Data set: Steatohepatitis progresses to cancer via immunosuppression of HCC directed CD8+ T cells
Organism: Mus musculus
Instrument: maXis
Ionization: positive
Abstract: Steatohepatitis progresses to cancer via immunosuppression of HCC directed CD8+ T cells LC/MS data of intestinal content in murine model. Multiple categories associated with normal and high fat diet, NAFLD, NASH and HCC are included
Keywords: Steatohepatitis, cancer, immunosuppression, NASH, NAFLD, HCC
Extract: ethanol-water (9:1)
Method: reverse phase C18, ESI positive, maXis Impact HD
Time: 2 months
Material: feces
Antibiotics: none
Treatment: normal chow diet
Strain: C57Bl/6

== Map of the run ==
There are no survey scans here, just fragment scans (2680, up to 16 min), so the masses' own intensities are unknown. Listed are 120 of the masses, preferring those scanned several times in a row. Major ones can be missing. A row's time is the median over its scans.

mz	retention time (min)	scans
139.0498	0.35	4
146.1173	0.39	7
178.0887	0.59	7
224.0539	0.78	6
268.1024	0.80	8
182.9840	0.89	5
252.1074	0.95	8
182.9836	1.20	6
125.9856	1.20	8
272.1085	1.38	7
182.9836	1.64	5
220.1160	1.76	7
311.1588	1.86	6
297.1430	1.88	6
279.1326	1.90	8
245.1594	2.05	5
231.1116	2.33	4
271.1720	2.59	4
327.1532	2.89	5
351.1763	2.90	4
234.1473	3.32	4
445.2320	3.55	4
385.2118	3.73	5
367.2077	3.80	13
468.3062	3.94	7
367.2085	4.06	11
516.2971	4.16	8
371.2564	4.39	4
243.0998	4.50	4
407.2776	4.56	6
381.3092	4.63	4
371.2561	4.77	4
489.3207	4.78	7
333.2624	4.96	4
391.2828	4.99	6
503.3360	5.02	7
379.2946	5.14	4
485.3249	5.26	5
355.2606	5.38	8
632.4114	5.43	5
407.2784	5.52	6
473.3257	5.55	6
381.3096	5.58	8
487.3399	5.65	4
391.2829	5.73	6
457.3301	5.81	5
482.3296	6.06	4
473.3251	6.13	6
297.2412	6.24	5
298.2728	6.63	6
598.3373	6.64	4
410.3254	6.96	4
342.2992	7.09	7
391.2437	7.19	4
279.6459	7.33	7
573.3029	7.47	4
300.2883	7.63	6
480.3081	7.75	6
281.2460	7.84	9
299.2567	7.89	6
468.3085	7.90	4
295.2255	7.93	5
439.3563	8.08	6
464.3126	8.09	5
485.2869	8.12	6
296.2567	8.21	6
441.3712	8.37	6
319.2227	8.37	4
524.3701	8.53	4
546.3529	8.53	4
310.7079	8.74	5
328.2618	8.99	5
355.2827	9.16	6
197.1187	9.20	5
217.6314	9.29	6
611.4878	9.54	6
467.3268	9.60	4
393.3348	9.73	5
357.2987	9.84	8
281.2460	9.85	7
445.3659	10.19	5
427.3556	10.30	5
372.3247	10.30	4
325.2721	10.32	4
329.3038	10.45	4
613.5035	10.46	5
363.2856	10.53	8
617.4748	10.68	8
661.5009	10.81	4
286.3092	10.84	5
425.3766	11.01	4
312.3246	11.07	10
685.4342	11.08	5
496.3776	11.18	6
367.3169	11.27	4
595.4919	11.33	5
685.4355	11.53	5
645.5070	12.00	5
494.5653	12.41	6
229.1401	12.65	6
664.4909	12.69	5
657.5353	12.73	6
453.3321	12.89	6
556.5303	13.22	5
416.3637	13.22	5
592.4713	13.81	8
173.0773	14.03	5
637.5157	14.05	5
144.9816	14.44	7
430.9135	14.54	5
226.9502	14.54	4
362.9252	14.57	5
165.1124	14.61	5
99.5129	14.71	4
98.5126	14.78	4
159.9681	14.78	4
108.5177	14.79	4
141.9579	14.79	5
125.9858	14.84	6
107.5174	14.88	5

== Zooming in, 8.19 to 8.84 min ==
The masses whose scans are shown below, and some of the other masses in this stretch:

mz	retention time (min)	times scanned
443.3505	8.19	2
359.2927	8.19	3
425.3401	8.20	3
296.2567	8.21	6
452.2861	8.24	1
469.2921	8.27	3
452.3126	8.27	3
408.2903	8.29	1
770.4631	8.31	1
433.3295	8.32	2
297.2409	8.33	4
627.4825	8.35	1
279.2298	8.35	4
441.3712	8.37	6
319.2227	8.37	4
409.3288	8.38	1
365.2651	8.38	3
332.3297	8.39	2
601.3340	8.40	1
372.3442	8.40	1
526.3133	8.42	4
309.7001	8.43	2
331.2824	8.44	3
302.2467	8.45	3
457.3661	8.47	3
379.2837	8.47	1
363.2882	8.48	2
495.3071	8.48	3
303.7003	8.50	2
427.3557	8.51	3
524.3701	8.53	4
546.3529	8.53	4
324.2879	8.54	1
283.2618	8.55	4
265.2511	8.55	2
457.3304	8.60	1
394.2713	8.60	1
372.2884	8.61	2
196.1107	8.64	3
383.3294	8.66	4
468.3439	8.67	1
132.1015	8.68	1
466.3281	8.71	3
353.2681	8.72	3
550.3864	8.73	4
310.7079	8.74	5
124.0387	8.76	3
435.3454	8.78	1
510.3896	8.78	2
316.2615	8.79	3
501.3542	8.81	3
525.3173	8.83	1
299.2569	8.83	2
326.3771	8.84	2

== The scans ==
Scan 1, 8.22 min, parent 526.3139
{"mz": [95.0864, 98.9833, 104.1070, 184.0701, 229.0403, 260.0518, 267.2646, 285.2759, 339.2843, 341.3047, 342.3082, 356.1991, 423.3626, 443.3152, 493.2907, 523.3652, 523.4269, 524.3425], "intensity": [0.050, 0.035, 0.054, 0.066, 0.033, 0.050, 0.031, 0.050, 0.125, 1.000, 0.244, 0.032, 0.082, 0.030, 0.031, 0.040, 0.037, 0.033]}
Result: Composition C24H49NO9P+; not identified further. Class: Glycerophospholipids.
Peaks:
- 341.3047 C21H41O3+
- 339.2843 C21H39O3+
- 285.2759 C18H37O2+
- 104.1070 C5H14NO+
- 95.0864 C7H11+

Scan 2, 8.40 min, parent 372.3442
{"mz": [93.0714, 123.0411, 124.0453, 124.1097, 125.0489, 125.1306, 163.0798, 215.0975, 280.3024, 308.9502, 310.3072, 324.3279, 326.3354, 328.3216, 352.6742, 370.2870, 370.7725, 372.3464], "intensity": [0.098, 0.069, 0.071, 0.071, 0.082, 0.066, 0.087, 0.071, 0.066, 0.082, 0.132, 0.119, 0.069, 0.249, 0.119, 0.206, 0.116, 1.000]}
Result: Best ion formula, uncertain: C22H46NO3+.

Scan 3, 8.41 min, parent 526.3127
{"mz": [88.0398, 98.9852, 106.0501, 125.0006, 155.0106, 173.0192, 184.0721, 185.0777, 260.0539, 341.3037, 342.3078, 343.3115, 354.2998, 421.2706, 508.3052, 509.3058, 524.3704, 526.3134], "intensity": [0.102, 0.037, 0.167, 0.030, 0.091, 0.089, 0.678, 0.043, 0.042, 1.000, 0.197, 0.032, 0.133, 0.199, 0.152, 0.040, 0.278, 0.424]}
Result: Tentatively the lipid LPS 18:0 (C24H48NO9P, [M+H]+).
Peaks:
- 526.3134 precursor
- 508.3052 C24H47NO8P+
- 421.2706 C21H42O6P+
- 354.2998 C21H40NO3+
- 341.3037 C21H41O3+
- 184.0721 C5H15NO4P+
- 173.0192 C3H10O6P+
- 106.0501 C3H8NO3+
- 88.0398 C3H6NO2+

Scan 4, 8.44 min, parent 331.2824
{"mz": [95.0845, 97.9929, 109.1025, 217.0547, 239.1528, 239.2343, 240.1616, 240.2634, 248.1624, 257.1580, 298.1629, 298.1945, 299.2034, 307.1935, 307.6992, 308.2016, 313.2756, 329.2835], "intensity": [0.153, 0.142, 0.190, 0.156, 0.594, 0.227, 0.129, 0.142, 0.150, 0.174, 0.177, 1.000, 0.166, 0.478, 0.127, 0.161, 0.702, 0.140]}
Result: Best ion formula, uncertain: C19H39O4+. Some main peaks are unassigned, so the spectrum may be mixed.

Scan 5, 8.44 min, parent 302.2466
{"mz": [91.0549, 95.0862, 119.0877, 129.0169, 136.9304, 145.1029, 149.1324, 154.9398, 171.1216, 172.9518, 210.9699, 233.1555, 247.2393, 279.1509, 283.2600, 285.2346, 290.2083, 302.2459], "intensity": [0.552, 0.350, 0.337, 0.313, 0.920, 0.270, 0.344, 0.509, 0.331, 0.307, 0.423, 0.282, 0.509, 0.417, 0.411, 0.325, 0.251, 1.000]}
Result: Fragments with one fitting formula: 149.1324 C11H17+, 95.0862 C7H11+.

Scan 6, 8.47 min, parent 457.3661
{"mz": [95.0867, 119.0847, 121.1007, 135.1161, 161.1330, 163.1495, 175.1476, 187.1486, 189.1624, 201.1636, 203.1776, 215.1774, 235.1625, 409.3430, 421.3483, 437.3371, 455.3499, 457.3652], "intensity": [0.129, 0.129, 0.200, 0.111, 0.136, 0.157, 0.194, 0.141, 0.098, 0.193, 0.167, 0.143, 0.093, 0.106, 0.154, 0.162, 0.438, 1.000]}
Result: Likely formula C30H48O3 ([M+H]+, ion C30H49O3+).
Peaks:
- 457.3652 precursor
- 421.3483 C30H45O+
- 409.3430 C29H45O+
- 215.1774 C16H23+
- 203.1776 C15H23+
- 201.1636 C15H21+
- 189.1624 C14H21+
- 187.1486 C14H19+
- 175.1476 C13H19+
- 161.1330 C12H17+
- 135.1161 C10H15+
- 121.1007 C9H13+
- 119.0847 C9H11+
- 95.0867 C7H11+
Structure candidates for C30H48O3 [M+H]+, most likely first:
- Polpunonic acid, CC1C(=O)CCC2C1(C)CCC1C2(C)CCC2(C)C3CC(C)(C(=O)O)CCC3(C)CCC12C (18%)
- Bryonolic acid, CC1(C(=O)O)CCC2(C)CCC3(C)C4=C(CCC3(C)C2C1)C1(C)CCC(O)C(C)(C)C1CC4 (5%)
- Betulinic Acid, C=C(C)C1CCC2(C(=O)O)CCC3(C)C(CCC4C5(C)CCC(O)C(C)(C)C5CCC43C)C12 (4%)
- Oleanolic acid, CC1(C)CCC2(C(=O)O)CCC3(C)C(=CCC4C5(C)CCC(O)C(C)(C)C5CCC43C)C2C1 (3%)
- not listed (70%)

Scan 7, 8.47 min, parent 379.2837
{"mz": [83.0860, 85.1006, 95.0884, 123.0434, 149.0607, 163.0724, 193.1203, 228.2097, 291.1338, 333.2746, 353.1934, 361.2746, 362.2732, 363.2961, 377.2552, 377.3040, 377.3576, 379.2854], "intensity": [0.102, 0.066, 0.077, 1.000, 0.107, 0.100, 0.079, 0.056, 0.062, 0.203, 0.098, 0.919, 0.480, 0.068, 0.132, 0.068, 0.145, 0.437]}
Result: Likely formula C23H38O4 ([M+H]+, ion C23H39O4+).
Peaks:
- 379.2854 precursor
- 361.2746 C23H37O3+
- 333.2746 C22H37O2+
- 193.1203 C12H17O2+
- 149.0607 C9H9O2+
- 123.0434 C7H7O2+
- 85.1006 C6H13+
- 83.0860 C6H11+

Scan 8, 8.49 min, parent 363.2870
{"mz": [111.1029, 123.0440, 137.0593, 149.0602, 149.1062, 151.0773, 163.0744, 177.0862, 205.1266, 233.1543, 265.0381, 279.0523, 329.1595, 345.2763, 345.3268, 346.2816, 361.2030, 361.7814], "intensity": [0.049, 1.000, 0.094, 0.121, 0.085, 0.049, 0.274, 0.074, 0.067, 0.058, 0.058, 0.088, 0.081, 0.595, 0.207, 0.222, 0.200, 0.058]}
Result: Likely formula C23H38O3 ([M+H]+, ion C23H39O3+).
Peaks:
- 345.2763 C23H37O2+
- 233.1543 C15H21O2+
- 163.0744 C10H11O2+
- 149.0602 C9H9O2+
- 137.0593 C8H9O2+
- 123.0440 C7H7O2+
Structure candidates for C23H38O3 [M+H]+, most likely first:
- 2-[(Z,2R)-2-hydroxyheptadec-8-enyl]benzene-1,4-diol, CCCCCCCCC=CCCCCCC(O)Cc1cc(O)ccc1O (13%)
- 5-[(Z,11S)-11-hydroxyheptadec-8-enyl]benzene-1,3-diol, CCCCCCC(O)CC=CCCCCCCCc1cc(O)cc(O)c1 (9%)
- Hansfordiol E, CC(O)CCCCCCC=CCCCCCCCc1cc(O)cc(O)c1 (8%)
- Hansfordiol G, CCC(O)CCCCCC=CCCCCCCCc1cc(O)cc(O)c1 (6%)
- Hansfordiol B, CC(=O)CCCCCCCCCCCCCCCc1cc(O)cc(O)c1 (3%)
- not listed (61%)

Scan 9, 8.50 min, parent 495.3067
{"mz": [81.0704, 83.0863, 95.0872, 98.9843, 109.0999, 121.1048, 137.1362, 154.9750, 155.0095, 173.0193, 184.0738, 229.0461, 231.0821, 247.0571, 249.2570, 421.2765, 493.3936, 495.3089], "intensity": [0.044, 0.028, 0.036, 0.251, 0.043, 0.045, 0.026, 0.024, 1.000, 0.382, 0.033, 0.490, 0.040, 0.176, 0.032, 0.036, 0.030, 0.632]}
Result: Likely formula C24H47O8P ([M+H]+, ion C24H48O8P+). Class: Glycerophospholipids.
Peaks:
- 495.3089 precursor
- 173.0193 C3H10O6P+
- 155.0095 C3H8O5P+
- 109.0999 C8H13+
- 98.9843 H4O4P+
- 81.0704 C6H9+

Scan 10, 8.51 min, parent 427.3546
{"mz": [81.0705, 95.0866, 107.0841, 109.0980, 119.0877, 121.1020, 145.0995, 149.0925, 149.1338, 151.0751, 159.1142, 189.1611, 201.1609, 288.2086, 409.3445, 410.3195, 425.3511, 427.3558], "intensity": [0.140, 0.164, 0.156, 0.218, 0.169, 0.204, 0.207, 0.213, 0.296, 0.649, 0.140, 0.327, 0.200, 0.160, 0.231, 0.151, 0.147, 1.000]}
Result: Composition C29H47O2+; not identified further.
Peaks:
- 427.3558 precursor
- 409.3445 C29H45O+
- 201.1609 C15H21+
- 189.1611 C14H21+
- 151.0751 C9H11O2+
- 145.0995 C11H13+
- 121.1020 C9H13+
- 107.0841 C8H11+
- 95.0866 C7H11+
- 81.0705 C6H9+

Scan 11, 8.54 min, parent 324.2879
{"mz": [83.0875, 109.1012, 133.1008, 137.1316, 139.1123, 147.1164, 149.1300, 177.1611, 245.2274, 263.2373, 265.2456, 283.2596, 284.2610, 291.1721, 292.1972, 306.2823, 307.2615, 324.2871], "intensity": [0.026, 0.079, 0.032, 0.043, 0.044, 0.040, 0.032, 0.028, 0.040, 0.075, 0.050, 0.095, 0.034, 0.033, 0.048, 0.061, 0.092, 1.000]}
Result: Composition C20H38NO2+; not identified further.
Peaks:
- 324.2871 precursor
- 307.2615 C20H35O2+
- 283.2596 C18H35O2+
- 263.2373 C18H31O+
- 245.2274 C18H29+
- 177.1611 C13H21+
- 149.1300 C11H17+
- 147.1164 C11H15+
- 139.1123 C9H15O+
- 137.1316 C10H17+
- 133.1008 C10H13+
- 109.1012 C8H13+

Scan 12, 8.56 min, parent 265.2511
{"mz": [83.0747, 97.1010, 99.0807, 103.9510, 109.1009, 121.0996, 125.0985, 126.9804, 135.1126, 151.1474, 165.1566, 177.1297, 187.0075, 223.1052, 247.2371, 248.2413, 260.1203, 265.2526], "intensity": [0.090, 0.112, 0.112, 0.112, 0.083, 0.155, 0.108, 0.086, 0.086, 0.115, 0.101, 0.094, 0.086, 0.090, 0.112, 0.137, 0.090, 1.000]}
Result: Composition C18H33O+; not identified further.

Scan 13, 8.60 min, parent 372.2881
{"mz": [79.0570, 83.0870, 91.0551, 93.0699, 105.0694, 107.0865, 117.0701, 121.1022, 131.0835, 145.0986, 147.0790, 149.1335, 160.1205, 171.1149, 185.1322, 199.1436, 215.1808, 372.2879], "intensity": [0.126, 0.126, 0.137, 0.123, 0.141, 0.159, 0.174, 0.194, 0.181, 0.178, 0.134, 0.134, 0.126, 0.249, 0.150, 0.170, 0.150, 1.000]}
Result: Composition C24H38NO2+; not identified further.
Peaks:
- 372.2879 precursor
- 215.1808 C16H23+
- 185.1322 C14H17+
- 171.1149 C13H15+
- 149.1335 C11H17+
- 147.0790 C10H11O+
- 131.0835 C10H11+
- 121.1022 C9H13+
- 117.0701 C9H9+
- 107.0865 C8H11+
- 105.0694 C8H9+
- 93.0699 C7H9+
- 91.0551 C7H7+
- 83.0870 C6H11+

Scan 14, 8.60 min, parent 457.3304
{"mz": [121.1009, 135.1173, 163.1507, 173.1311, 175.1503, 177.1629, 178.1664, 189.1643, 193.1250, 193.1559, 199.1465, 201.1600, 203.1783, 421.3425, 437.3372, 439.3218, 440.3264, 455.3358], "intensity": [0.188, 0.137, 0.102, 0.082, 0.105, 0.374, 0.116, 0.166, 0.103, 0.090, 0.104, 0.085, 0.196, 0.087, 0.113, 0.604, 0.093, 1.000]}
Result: Best ion formula, uncertain: C29H45O4+.
Peaks:
- 439.3218 C29H43O3+
- 203.1783 C15H23+
- 199.1465 C15H19+
- 193.1559 C13H21O+
- 189.1643 C14H21+
- 177.1629 C13H21+
- 173.1311 C13H17+
- 135.1173 C10H15+
- 121.1009 C9H13+

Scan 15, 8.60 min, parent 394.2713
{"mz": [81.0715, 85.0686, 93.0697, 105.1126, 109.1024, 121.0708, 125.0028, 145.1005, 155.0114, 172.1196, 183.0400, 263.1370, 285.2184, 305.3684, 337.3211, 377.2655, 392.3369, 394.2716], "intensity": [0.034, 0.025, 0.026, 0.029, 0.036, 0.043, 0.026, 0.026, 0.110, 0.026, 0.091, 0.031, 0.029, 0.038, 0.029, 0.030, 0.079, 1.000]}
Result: Composition C24H37NNaO2+; not identified further. This ion alone may not settle the call.

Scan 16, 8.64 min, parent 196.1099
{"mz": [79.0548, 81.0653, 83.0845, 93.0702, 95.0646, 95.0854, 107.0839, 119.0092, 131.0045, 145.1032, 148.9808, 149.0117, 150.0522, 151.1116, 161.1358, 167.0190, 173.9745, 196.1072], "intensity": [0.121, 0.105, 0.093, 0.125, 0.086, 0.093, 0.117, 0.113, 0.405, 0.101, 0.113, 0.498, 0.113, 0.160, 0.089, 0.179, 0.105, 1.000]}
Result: Fragments with one fitting formula: 95.0854 C7H11+, 93.0702 C7H9+, 79.0548 C6H7+.

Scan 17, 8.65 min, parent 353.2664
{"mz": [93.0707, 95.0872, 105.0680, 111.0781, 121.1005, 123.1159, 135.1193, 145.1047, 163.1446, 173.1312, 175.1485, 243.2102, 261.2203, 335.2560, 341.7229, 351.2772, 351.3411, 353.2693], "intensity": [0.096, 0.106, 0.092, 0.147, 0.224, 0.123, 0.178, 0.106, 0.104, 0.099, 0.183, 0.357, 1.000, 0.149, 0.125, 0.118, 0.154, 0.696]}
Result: Likely formula C21H36O4 ([M+H]+, ion C21H37O4+). Class: Fatty Acyls.
Peaks:
- 353.2693 precursor
- 335.2560 C21H35O3+
- 261.2203 C18H29O+
- 243.2102 C18H27+
- 175.1485 C13H19+
- 173.1312 C13H17+
- 123.1159 C9H15+
- 121.1005 C9H13+
- 111.0781 C7H11O+
- 105.0680 C8H9+
- 93.0707 C7H9+

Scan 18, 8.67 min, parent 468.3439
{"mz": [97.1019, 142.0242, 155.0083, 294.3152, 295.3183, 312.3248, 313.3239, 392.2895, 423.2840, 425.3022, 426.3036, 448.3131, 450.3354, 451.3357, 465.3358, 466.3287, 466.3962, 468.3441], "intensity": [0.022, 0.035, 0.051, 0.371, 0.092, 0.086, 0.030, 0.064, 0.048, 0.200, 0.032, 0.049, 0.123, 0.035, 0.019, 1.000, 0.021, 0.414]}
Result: Composition C23H51NO6P+; not identified further.

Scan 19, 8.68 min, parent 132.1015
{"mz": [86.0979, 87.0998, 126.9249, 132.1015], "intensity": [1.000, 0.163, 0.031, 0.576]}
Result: Composition C6H14NO2+; not identified further.

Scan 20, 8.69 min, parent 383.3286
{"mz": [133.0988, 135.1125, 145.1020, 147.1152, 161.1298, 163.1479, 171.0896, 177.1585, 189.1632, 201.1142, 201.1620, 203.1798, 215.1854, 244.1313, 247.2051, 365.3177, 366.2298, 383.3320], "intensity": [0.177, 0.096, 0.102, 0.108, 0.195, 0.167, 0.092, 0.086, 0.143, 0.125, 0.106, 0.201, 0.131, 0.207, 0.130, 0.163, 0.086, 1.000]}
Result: Best ion formula, uncertain: C27H43O+.

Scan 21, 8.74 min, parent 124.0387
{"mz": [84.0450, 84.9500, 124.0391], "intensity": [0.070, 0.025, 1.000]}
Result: [M+H]+ of C6H5NO2; best candidate, uncertain: nicotinic acid, O=C(O)c1cccnc1. This scan alone may not settle the call.
Structure candidates for C6H5NO2 [M+H]+, most likely first:
- nicotinic acid, O=C(O)c1cccnc1 (57%)
- not listed (43%)

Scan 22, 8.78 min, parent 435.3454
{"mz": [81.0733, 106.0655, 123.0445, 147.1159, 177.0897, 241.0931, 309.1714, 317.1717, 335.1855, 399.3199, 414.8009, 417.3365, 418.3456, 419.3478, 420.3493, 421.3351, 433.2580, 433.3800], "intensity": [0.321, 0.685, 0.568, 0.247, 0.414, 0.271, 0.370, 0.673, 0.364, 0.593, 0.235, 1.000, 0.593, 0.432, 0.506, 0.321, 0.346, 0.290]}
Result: Best ion formula, uncertain: C27H47O4+. Some main peaks are unassigned, so the spectrum may be mixed.

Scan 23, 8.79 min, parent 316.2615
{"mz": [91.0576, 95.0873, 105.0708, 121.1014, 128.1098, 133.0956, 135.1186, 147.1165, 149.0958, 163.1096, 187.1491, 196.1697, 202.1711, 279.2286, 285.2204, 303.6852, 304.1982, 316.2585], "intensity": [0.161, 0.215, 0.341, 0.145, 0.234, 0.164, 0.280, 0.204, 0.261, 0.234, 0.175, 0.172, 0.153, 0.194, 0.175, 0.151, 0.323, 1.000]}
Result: Best ion formula, uncertain: C21H34NO+. This scan alone may not settle the call.

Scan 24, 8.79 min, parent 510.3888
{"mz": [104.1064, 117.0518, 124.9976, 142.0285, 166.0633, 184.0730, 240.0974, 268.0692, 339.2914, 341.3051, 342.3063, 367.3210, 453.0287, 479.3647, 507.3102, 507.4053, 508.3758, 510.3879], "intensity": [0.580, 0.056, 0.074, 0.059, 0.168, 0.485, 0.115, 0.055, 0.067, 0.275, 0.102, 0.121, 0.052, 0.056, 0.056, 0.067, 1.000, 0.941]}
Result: Composition C26H57NO6P+; not identified further. Class: Glycerophospholipids.
Peaks:
- 510.3879 precursor
- 367.3210 C23H43O3+
- 341.3051 C21H41O3+
- 240.0974 C8H19NO5P+
- 124.9976 C2H6O4P+
- 104.1064 C5H14NO+

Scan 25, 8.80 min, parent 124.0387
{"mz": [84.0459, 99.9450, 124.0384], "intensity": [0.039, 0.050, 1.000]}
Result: Composition C6H6NO2+; not identified further. This scan alone may not settle the call.

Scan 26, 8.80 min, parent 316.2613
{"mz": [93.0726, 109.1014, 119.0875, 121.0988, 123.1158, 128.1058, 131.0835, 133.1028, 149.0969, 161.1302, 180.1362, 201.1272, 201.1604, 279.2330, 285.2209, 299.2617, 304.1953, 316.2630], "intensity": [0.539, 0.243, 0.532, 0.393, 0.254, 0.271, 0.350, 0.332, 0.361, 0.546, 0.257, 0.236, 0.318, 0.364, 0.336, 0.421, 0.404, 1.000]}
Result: Best ion formula, uncertain: C21H34NO+. This scan alone may not settle the call.

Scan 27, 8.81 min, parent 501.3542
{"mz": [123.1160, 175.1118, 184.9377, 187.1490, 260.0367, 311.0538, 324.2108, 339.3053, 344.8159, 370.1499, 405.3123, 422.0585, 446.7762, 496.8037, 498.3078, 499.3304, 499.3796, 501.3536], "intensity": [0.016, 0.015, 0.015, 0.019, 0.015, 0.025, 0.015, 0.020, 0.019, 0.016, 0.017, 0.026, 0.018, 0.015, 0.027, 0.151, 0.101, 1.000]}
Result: Best ion formula, uncertain: C29H50NaO5+. This ion alone may not settle the call.

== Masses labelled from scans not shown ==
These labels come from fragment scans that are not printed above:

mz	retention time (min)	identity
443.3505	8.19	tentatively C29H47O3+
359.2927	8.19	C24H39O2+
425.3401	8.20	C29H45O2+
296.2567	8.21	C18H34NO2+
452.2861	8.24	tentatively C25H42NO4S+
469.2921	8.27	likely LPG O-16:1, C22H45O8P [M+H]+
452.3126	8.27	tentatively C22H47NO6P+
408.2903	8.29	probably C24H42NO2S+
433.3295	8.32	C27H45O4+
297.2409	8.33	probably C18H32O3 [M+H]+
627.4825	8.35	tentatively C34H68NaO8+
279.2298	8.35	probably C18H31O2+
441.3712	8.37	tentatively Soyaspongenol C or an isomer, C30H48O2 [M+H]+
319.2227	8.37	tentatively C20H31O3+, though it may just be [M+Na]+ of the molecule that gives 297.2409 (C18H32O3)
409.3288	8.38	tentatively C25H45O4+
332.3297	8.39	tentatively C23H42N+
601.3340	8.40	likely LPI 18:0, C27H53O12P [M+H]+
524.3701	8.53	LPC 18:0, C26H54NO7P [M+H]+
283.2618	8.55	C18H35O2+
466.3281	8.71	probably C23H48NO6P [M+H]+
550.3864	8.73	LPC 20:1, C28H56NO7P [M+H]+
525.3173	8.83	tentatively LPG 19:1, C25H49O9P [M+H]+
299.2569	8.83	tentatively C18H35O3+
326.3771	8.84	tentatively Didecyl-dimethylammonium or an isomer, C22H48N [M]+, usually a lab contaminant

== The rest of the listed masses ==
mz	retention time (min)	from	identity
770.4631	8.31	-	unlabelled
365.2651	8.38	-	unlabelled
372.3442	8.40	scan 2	tentatively C22H46NO3+
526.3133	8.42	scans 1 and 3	tentatively LPS 18:0, C24H48NO9P [M+H]+
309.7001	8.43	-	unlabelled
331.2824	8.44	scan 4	tentatively C19H39O4+ (the spectrum may be mixed)
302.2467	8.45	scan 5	unlabelled
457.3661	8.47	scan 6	probably C30H48O3 [M+H]+
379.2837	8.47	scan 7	probably C23H38O4 [M+H]+
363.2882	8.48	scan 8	probably C23H38O3 [M+H]+
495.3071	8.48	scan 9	probably C24H47O8P [M+H]+
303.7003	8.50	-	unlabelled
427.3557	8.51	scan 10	C29H47O2+
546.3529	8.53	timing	probably [M+Na]+ of the molecule that gives 524.3701 (LPC 18:0)
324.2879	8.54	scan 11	C20H38NO2+
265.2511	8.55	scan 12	probably C18H33O+
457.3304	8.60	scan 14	tentatively C29H45O4+
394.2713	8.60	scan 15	probably C24H37NNaO2+
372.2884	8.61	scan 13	C24H38NO2+
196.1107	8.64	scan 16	unlabelled
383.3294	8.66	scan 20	tentatively C27H43O+
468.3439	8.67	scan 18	probably C23H51NO6P+
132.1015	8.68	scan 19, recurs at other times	probably C6H14NO2+ (perhaps background, or a peak's tail)
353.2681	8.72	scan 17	probably C21H36O4 [M+H]+
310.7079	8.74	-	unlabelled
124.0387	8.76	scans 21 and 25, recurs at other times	tentatively nicotinic acid, C6H5NO2 [M+H]+ (perhaps background, or a peak's tail)
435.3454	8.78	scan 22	tentatively C27H47O4+ (the spectrum may be mixed)
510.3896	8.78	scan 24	C26H57NO6P+
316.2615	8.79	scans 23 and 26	tentatively C21H34NO+
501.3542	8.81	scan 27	tentatively C29H50NaO5+

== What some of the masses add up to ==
- At 8.53 min, 2 masses probably come from one molecule, LPC 18:0 (C26H54NO7P): 524.3701 [M+H]+ and 546.3529 [M+Na]+.